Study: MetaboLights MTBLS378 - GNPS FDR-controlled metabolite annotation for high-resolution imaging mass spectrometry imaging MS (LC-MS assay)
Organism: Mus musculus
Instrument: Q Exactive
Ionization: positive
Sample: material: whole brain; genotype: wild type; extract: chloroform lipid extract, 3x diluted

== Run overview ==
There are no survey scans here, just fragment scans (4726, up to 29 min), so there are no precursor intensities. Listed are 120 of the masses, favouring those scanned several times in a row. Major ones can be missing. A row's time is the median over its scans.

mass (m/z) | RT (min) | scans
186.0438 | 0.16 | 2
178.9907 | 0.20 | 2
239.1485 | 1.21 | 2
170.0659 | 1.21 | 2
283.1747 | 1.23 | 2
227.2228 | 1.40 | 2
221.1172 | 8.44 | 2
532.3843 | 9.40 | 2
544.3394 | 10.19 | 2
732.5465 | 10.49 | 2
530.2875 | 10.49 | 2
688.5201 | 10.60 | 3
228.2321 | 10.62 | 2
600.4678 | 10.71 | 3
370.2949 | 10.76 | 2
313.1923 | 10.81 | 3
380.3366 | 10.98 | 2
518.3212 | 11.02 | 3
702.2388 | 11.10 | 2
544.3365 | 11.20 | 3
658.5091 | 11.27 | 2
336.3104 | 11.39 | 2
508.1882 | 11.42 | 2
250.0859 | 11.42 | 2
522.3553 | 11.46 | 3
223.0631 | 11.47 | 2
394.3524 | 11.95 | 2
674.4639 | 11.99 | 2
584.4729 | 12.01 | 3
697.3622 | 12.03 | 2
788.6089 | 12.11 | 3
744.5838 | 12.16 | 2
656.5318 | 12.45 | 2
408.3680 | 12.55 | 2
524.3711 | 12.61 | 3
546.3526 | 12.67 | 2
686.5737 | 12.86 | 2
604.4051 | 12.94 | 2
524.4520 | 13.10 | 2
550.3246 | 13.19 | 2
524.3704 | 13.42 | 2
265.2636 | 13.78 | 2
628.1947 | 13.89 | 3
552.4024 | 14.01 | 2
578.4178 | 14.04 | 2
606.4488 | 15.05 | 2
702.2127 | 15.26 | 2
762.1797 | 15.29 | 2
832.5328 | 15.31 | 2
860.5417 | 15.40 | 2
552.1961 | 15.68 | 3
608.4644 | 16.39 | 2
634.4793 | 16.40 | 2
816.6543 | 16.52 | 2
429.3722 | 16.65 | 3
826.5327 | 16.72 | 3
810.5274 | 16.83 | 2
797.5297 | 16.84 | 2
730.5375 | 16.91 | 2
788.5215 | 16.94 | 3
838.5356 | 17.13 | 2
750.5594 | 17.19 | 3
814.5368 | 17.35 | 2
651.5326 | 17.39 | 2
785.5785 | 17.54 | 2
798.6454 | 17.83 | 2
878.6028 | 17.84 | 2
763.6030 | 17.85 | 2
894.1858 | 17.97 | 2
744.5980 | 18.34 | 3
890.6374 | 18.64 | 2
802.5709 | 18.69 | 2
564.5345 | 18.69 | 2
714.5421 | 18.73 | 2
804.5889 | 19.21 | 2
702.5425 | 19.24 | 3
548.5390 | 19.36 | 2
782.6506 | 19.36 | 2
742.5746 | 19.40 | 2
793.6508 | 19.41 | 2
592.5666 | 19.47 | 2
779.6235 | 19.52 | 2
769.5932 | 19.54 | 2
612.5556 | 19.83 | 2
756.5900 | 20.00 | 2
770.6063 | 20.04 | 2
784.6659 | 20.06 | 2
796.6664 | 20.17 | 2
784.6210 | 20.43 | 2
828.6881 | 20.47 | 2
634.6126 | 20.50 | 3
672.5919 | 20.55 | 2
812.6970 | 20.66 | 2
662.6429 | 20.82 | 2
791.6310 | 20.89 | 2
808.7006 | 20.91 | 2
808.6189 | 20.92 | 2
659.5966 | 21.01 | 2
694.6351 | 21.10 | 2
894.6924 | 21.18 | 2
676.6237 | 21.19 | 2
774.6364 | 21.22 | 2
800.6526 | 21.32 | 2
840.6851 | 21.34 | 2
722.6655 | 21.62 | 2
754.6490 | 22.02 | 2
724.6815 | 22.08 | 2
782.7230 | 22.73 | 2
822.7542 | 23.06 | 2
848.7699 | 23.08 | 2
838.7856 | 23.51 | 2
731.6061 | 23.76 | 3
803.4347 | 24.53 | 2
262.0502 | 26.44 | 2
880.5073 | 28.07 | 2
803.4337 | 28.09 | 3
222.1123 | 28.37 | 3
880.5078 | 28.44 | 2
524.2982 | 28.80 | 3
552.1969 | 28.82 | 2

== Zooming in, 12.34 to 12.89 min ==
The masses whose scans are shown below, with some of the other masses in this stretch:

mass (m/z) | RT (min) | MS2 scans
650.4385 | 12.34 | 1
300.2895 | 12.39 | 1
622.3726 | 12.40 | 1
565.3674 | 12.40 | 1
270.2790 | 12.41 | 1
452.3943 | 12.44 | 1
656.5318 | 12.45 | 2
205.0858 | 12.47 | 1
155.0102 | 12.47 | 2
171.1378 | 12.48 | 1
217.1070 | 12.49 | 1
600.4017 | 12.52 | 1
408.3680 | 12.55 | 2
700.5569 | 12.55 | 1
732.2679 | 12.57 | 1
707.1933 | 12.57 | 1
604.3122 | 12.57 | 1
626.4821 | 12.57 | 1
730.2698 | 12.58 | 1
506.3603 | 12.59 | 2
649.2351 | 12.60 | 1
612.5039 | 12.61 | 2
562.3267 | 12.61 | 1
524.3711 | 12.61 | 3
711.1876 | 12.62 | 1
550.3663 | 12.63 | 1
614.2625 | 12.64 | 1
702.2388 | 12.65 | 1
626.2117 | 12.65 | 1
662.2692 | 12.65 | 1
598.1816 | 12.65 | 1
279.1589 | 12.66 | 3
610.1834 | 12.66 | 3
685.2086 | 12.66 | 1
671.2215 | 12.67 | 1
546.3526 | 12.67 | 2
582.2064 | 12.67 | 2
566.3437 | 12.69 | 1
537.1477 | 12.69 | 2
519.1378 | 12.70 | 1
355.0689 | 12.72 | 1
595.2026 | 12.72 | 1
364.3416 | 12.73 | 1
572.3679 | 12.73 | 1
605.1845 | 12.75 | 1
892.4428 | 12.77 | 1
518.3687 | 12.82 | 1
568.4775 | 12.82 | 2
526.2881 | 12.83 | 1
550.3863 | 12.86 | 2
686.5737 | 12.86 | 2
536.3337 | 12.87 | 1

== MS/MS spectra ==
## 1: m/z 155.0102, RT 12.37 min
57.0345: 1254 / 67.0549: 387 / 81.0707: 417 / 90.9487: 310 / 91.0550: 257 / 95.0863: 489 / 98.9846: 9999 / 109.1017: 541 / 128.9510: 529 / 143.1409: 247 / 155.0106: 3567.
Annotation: Best ion formula, uncertain: C3H8O5P+. This spectrum alone may not be enough to confirm it. Confidence 0.83.
Ranked candidates for C3H9O6P [M+H-H2O]+: Glycerol 3-phosphate, O=P(O)(O)OCC(O)CO 28%; none of these 72%
Peak formulas, by exact mass: 155.0106 precursor; 98.9846 H4O4P+ loss of C3H4O; 57.0345 C3H5O+ loss of H3PO4

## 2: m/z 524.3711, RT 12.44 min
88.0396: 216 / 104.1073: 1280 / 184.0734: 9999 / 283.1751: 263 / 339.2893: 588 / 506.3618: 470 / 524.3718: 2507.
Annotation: Lipid: LPC 18:0 (C26H54NO7P, [M+H]+).
Peak formulas, by exact mass: 524.3718 precursor; 506.3618 C26H53NO6P+ loss of H2O; 339.2893 C21H39O3+; 104.1073 C5H14NO+

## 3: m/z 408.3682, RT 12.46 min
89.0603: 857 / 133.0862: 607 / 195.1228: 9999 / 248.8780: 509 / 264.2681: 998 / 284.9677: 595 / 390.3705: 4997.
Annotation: Likely formula C22H46O5 ([M+NH4]+, ion C22H50NO5+). Confidence 0.72.
Ranked candidates for C22H46O5 [M+NH4]+: 2-[2-[2-(2-tetradecoxyethoxy)ethoxy]ethoxy]ethanol, CCCCCCCCCCCCCCOCCOCCOCCOCCO 43%; 2-[2-[2-(2-tetradecan-6-yloxyethoxy)ethoxy]ethoxy]ethanol, CCCCCCCCC(CCCCC)OCCOCCOCCOCCO 4%; 2-[2-[2-(2-tetradecan-4-yloxyethoxy)ethoxy]ethoxy]ethanol, CCCCCCCCCCC(CCC)OCCOCCOCCOCCO 3%; none of these 50%
Peak formulas, by exact mass: 195.1228 C8H19O5+

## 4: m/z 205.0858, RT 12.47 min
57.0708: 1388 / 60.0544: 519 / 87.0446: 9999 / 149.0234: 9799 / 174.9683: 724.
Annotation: [M+H-H2O]+ of C12H14O4; probably Monobutyl phthalate, CCCCOC(=O)c1ccccc1C(=O)O or a near isomer. Confidence 0.80.
Ranked candidates for C12H14O4 [M+H-H2O]+: Monobutyl phthalate, CCCCOC(=O)c1ccccc1C(=O)O 37%; none of these 63%
Peak formulas, by exact mass: 149.0234 C8H5O3+ loss of C4H8; 87.0446 C4H7O2+; 57.0708 C4H9+

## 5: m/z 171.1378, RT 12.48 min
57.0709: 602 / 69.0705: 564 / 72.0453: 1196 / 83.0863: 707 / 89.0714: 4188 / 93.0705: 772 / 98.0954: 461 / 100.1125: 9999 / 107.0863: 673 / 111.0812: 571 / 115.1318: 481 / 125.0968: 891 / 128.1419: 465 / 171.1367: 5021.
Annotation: Likely formula C10H18O2 ([M+H]+, ion C10H19O2+).

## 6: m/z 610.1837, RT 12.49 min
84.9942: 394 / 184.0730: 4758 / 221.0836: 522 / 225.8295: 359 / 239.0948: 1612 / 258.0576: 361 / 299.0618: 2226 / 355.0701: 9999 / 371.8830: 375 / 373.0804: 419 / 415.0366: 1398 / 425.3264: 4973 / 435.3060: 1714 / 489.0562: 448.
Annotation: Reads as siloxane background ion. Confidence 0.95.

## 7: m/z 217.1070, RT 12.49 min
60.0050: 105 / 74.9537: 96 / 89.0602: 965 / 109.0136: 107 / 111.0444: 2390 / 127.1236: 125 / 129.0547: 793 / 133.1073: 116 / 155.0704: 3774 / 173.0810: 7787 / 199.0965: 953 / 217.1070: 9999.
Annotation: Tentatively Lactone G (AA-DEG), O=C1CCCCC(=O)OCCOCCO1 (C10H16O5, [M+H]+). A better scan would help confirm this. Confidence 0.58.
Ranked candidates for C10H16O5 [M+H]+: Lactone G (AA-DEG), O=C1CCCCC(=O)OCCOCCO1 58%; none of these 42%
Peak formulas, by exact mass: 217.1070 precursor; 199.0965 C10H15O4+ loss of H2O; 173.0810 C8H13O4+ loss of C2H4O; 155.0704 C8H11O3+ loss of C2H6O2; 129.0547 C6H9O3+ loss of C4H8O2; 111.0444 C6H7O2+; 89.0602 C4H9O2+

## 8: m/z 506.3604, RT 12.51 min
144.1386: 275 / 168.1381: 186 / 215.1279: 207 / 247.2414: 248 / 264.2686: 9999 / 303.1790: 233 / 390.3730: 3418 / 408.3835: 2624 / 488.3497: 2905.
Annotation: Probably CerP 26:1;O2, C26H52NO6P, as [M+H]+. Confidence 0.79.
Peak formulas, by exact mass: 488.3497 C26H51NO5P+ loss of H2O; 408.3835 C26H50NO2+ loss of H3PO4; 264.2686 C18H34N+

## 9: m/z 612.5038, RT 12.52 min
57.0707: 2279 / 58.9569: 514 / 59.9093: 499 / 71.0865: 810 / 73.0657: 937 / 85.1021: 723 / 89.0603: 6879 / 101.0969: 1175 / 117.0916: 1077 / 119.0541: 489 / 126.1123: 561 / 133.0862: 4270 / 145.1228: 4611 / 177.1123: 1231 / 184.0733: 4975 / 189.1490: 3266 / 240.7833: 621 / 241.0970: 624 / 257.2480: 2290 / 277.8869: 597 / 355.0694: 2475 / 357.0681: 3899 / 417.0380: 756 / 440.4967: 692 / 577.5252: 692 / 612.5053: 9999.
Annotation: Small ions: 145.1228 C8H17O2+, 133.0862 C6H13O3+, 117.0916 C6H13O2+, 89.0603 C4H9O2+.

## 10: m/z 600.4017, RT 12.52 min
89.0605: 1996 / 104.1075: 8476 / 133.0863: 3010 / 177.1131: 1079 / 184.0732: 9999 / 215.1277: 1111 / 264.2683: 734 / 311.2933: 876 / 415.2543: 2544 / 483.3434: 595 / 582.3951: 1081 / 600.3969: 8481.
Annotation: Level 3: LPC 24:4 | C32H58NO7P | [M+H]+.
Peak formulas, by exact mass: 600.3969 precursor; 483.3434 C24H52O7P+; 311.2933 C20H39O2+; 264.2683 C18H34N+; 215.1277 C11H19O4+; 104.1075 C5H14NO+

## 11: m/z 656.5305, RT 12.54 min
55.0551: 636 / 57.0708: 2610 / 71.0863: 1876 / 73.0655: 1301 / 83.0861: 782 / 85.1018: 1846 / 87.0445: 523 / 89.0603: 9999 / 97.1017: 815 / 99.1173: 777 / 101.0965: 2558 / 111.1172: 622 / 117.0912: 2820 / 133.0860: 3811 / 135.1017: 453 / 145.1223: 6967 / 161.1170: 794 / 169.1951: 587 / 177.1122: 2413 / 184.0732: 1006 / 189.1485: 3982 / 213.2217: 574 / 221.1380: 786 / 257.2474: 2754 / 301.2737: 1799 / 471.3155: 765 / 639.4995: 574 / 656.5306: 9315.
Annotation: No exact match. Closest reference: Polidocanol, CCCCCCCCCCCCOCCOCCOCCOCCOCCOCCOCCOCCOCCO ([M+NH4]+ 600.4681), shifted by +56.0626 (+C4H8). Formula C34H70O10, [M+NH4]+. Likely change: C4H8 more (longer chain). Treat the relationship as a lead only.
Peak formulas, by exact mass: 656.5306 precursor; 471.3155 C22H47O10+; 301.2737 C18H37O3+; 257.2474 C16H33O2+; 213.2217 C14H29O+; 189.1485 C10H21O3+; 169.1951 C12H25+; 161.1170 C8H17O3+; 145.1223 C8H17O2+; 135.1017 C6H15O3+; 117.0912 C6H13O2+; 111.1172 C8H15+; 101.0965 C6H13O+; 99.1173 C7H15+; 97.1017 C7H13+; 87.0445 C4H7O2+; 85.1018 C6H13+; 83.0861 C6H11+; 73.0655 C4H9O+; 71.0863 C5H11+; 57.0708 C4H9+; 55.0551 C4H7+

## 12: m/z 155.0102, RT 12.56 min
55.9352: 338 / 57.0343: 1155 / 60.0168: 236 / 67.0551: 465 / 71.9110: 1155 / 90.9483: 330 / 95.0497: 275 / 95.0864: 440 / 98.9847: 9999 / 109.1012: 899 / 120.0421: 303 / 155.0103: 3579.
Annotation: Best ion formula, uncertain: C3H8O5P+. May be an in-source fragment. Confidence 0.83.
Peak formulas, by exact mass: 155.0103 precursor; 98.9847 H4O4P+ loss of C3H4O; 57.0343 C3H5O+ loss of H3PO4

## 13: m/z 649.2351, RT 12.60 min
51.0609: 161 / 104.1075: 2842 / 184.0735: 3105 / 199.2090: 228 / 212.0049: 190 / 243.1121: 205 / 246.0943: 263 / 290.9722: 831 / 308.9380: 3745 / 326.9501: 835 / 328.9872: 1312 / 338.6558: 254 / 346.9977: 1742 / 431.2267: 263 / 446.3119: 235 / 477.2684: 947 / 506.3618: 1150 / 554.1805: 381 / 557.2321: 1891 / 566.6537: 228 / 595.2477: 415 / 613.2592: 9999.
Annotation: Losses from the precursor: HCl to 613.2592. Small ions: 104.1075 C5H14NO+.

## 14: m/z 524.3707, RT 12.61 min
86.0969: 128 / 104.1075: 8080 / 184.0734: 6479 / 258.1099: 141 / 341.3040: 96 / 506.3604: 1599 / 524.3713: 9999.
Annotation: lysophosphatidylcholine; LPC 18:0; C26H54NO7P; [M+H]+.
Peak formulas, by exact mass: 524.3713 precursor; 506.3604 C26H53NO6P+ loss of H2O; 104.1075 C5H14NO+

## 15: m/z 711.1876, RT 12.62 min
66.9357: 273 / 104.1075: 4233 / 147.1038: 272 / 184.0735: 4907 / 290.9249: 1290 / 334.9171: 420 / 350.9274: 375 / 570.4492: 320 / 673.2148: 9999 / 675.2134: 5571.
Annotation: Losses from the precursor: HCl to 675.2134. Small ions: 104.1075 C5H14NO+.

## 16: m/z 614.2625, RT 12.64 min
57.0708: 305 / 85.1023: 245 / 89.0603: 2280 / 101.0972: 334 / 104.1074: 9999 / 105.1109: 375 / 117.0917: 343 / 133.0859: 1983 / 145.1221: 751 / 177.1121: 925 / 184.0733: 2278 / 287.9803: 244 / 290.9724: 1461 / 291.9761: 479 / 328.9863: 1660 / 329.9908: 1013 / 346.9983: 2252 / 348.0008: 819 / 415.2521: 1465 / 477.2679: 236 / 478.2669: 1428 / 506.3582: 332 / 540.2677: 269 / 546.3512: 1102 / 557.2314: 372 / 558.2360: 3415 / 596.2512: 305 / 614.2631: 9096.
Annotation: Small ions: 145.1221 C8H17O2+, 133.0859 C6H13O3+, 104.1074 C5H14NO+, 89.0603 C4H9O2+.

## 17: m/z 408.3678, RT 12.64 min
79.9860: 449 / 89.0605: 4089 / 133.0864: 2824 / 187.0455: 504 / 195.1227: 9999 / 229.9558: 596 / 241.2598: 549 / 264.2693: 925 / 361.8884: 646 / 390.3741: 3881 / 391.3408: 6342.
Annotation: Likely formula C22H46O5 ([M+NH4]+, ion C22H50NO5+). Confidence 0.94. Class: Organooxygen compounds.
Ranked candidates for C22H46O5 [M+NH4]+: 2-[2-[2-(2-tetradecoxyethoxy)ethoxy]ethoxy]ethanol, CCCCCCCCCCCCCCOCCOCCOCCOCCO 50%; none of these 50%
Peak formulas, by exact mass: 391.3408 C22H47O5+ loss of NH3; 195.1227 C8H19O5+

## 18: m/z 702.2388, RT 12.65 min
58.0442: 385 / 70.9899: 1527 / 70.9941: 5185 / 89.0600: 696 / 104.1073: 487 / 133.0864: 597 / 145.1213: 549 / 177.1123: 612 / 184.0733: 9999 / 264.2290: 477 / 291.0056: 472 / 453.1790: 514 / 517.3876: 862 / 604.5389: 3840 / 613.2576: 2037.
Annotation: Small ions: 133.0864 C6H13O3+, 89.0600 C4H9O2+.

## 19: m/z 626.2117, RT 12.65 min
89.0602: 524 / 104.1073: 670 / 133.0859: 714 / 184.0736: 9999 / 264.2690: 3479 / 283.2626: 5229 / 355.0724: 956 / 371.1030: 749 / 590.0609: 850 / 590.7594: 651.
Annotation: Small ions: 133.0859 C6H13O3+, 104.1073 C5H14NO+, 89.0602 C4H9O2+. Formula candidates: C19H41NNaO20+, score 0.09.

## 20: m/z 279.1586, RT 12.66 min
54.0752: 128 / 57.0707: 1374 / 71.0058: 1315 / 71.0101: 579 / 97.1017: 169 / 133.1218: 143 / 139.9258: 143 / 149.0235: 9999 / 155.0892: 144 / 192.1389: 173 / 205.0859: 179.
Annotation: Likely formula C16H22O4 ([M+H]+, ion C16H23O4+). Confidence 0.95. Class: Benzene and substituted derivatives.
Peak formulas, by exact mass: 149.0235 C8H5O3+; 57.0707 C4H9+

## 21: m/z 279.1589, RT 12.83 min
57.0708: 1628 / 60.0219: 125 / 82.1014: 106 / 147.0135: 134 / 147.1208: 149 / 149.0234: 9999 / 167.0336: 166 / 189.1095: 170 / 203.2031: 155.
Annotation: Tentatively Dibutyl phthalate, CCCCOC(=O)c1ccccc1C(=O)OCCCC or a related isomer (C16H22O4, [M+H]+). Confidence 0.55. Class: Benzene and substituted derivatives.
Peak formulas, by exact mass: 149.0234 C8H5O3+; 57.0708 C4H9+

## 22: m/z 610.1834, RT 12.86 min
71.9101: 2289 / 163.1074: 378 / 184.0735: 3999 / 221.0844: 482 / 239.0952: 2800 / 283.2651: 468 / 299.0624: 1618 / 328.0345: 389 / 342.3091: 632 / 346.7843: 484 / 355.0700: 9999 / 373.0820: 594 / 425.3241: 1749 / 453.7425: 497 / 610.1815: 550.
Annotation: Reads as siloxane background ion. Confidence 0.95.

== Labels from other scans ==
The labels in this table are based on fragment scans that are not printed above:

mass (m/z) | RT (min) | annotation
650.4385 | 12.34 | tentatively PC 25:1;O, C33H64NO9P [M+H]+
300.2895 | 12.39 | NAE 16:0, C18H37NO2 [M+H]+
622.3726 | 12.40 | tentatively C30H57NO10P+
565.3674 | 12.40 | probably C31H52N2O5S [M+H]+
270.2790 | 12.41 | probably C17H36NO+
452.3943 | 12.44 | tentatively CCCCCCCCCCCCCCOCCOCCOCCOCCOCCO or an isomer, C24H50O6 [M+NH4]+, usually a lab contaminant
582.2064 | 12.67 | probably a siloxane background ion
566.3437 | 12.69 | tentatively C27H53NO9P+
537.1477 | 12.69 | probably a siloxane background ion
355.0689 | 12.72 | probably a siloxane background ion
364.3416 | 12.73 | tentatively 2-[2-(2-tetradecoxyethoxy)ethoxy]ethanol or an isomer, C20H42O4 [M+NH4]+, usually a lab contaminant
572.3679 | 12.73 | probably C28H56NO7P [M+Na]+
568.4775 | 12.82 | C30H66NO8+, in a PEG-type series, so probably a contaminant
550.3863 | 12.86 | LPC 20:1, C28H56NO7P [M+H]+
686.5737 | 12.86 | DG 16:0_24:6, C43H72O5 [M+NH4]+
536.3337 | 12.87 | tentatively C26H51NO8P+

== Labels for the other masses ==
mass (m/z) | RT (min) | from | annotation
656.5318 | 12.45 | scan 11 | probably C34H70O10 [M+NH4]+, in a PEG-type series, so probably a contaminant
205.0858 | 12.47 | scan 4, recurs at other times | likely Monobutyl phthalate or an isomer, C12H14O4 [M+H-H2O]+, usually a lab contaminant (perhaps background, or a peak's tail)
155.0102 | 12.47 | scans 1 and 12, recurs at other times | tentatively C3H8O5P+ (perhaps background, or a peak's tail)
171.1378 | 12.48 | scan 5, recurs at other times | probably C10H18O2 [M+H]+ (perhaps background, or a peak's tail)
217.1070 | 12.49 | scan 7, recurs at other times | tentatively Lactone G (AA-DEG), C10H16O5 [M+H]+, usually a lab contaminant (perhaps background, or a peak's tail)
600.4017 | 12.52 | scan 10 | LPC 24:4, C32H58NO7P [M+H]+
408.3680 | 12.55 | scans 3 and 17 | probably C22H46O5 [M+NH4]+
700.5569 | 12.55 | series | probably an ethoxylated polymer, one of a series with steps of C2H4O
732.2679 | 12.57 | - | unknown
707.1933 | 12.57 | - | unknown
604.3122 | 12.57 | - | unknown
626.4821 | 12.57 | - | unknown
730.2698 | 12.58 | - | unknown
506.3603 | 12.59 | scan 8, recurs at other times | likely CerP 26:1;O2, C26H52NO6P [M+H]+, often an added standard (perhaps background, or a peak's tail)
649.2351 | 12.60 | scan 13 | unknown
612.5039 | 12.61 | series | probably an ethoxylated polymer, one of a series with steps of C2H4O
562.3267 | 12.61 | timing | probably [M+K]+ of the molecule that gives 524.3711 (LPC 18:0)
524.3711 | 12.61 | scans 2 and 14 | LPC 18:0, C26H54NO7P [M+H]+
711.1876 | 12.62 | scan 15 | unknown
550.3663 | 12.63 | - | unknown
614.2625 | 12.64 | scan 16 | unknown
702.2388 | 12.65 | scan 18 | unknown
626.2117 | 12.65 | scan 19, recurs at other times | unknown (perhaps background, or a peak's tail)
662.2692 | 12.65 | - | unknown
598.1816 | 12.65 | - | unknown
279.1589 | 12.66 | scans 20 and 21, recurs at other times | tentatively Dibutyl phthalate or an isomer, C16H22O4 [M+H]+, usually a lab contaminant (perhaps background, or a peak's tail)
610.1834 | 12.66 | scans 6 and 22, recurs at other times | probably a siloxane background ion (perhaps background, or a peak's tail)
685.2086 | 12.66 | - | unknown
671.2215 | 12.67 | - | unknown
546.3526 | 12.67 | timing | probably [M+Na]+ of the molecule that gives 524.3711 (LPC 18:0)
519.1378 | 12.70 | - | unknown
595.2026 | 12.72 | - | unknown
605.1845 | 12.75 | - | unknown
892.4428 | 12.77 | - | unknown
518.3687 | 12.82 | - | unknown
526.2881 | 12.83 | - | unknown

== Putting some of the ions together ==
- At 12.61 min, 3 masses probably come from one molecule, LPC 18:0 (C26H54NO7P): 524.3711 [M+H]+, 546.3526 [M+Na]+ and 562.3267 [M+K]+.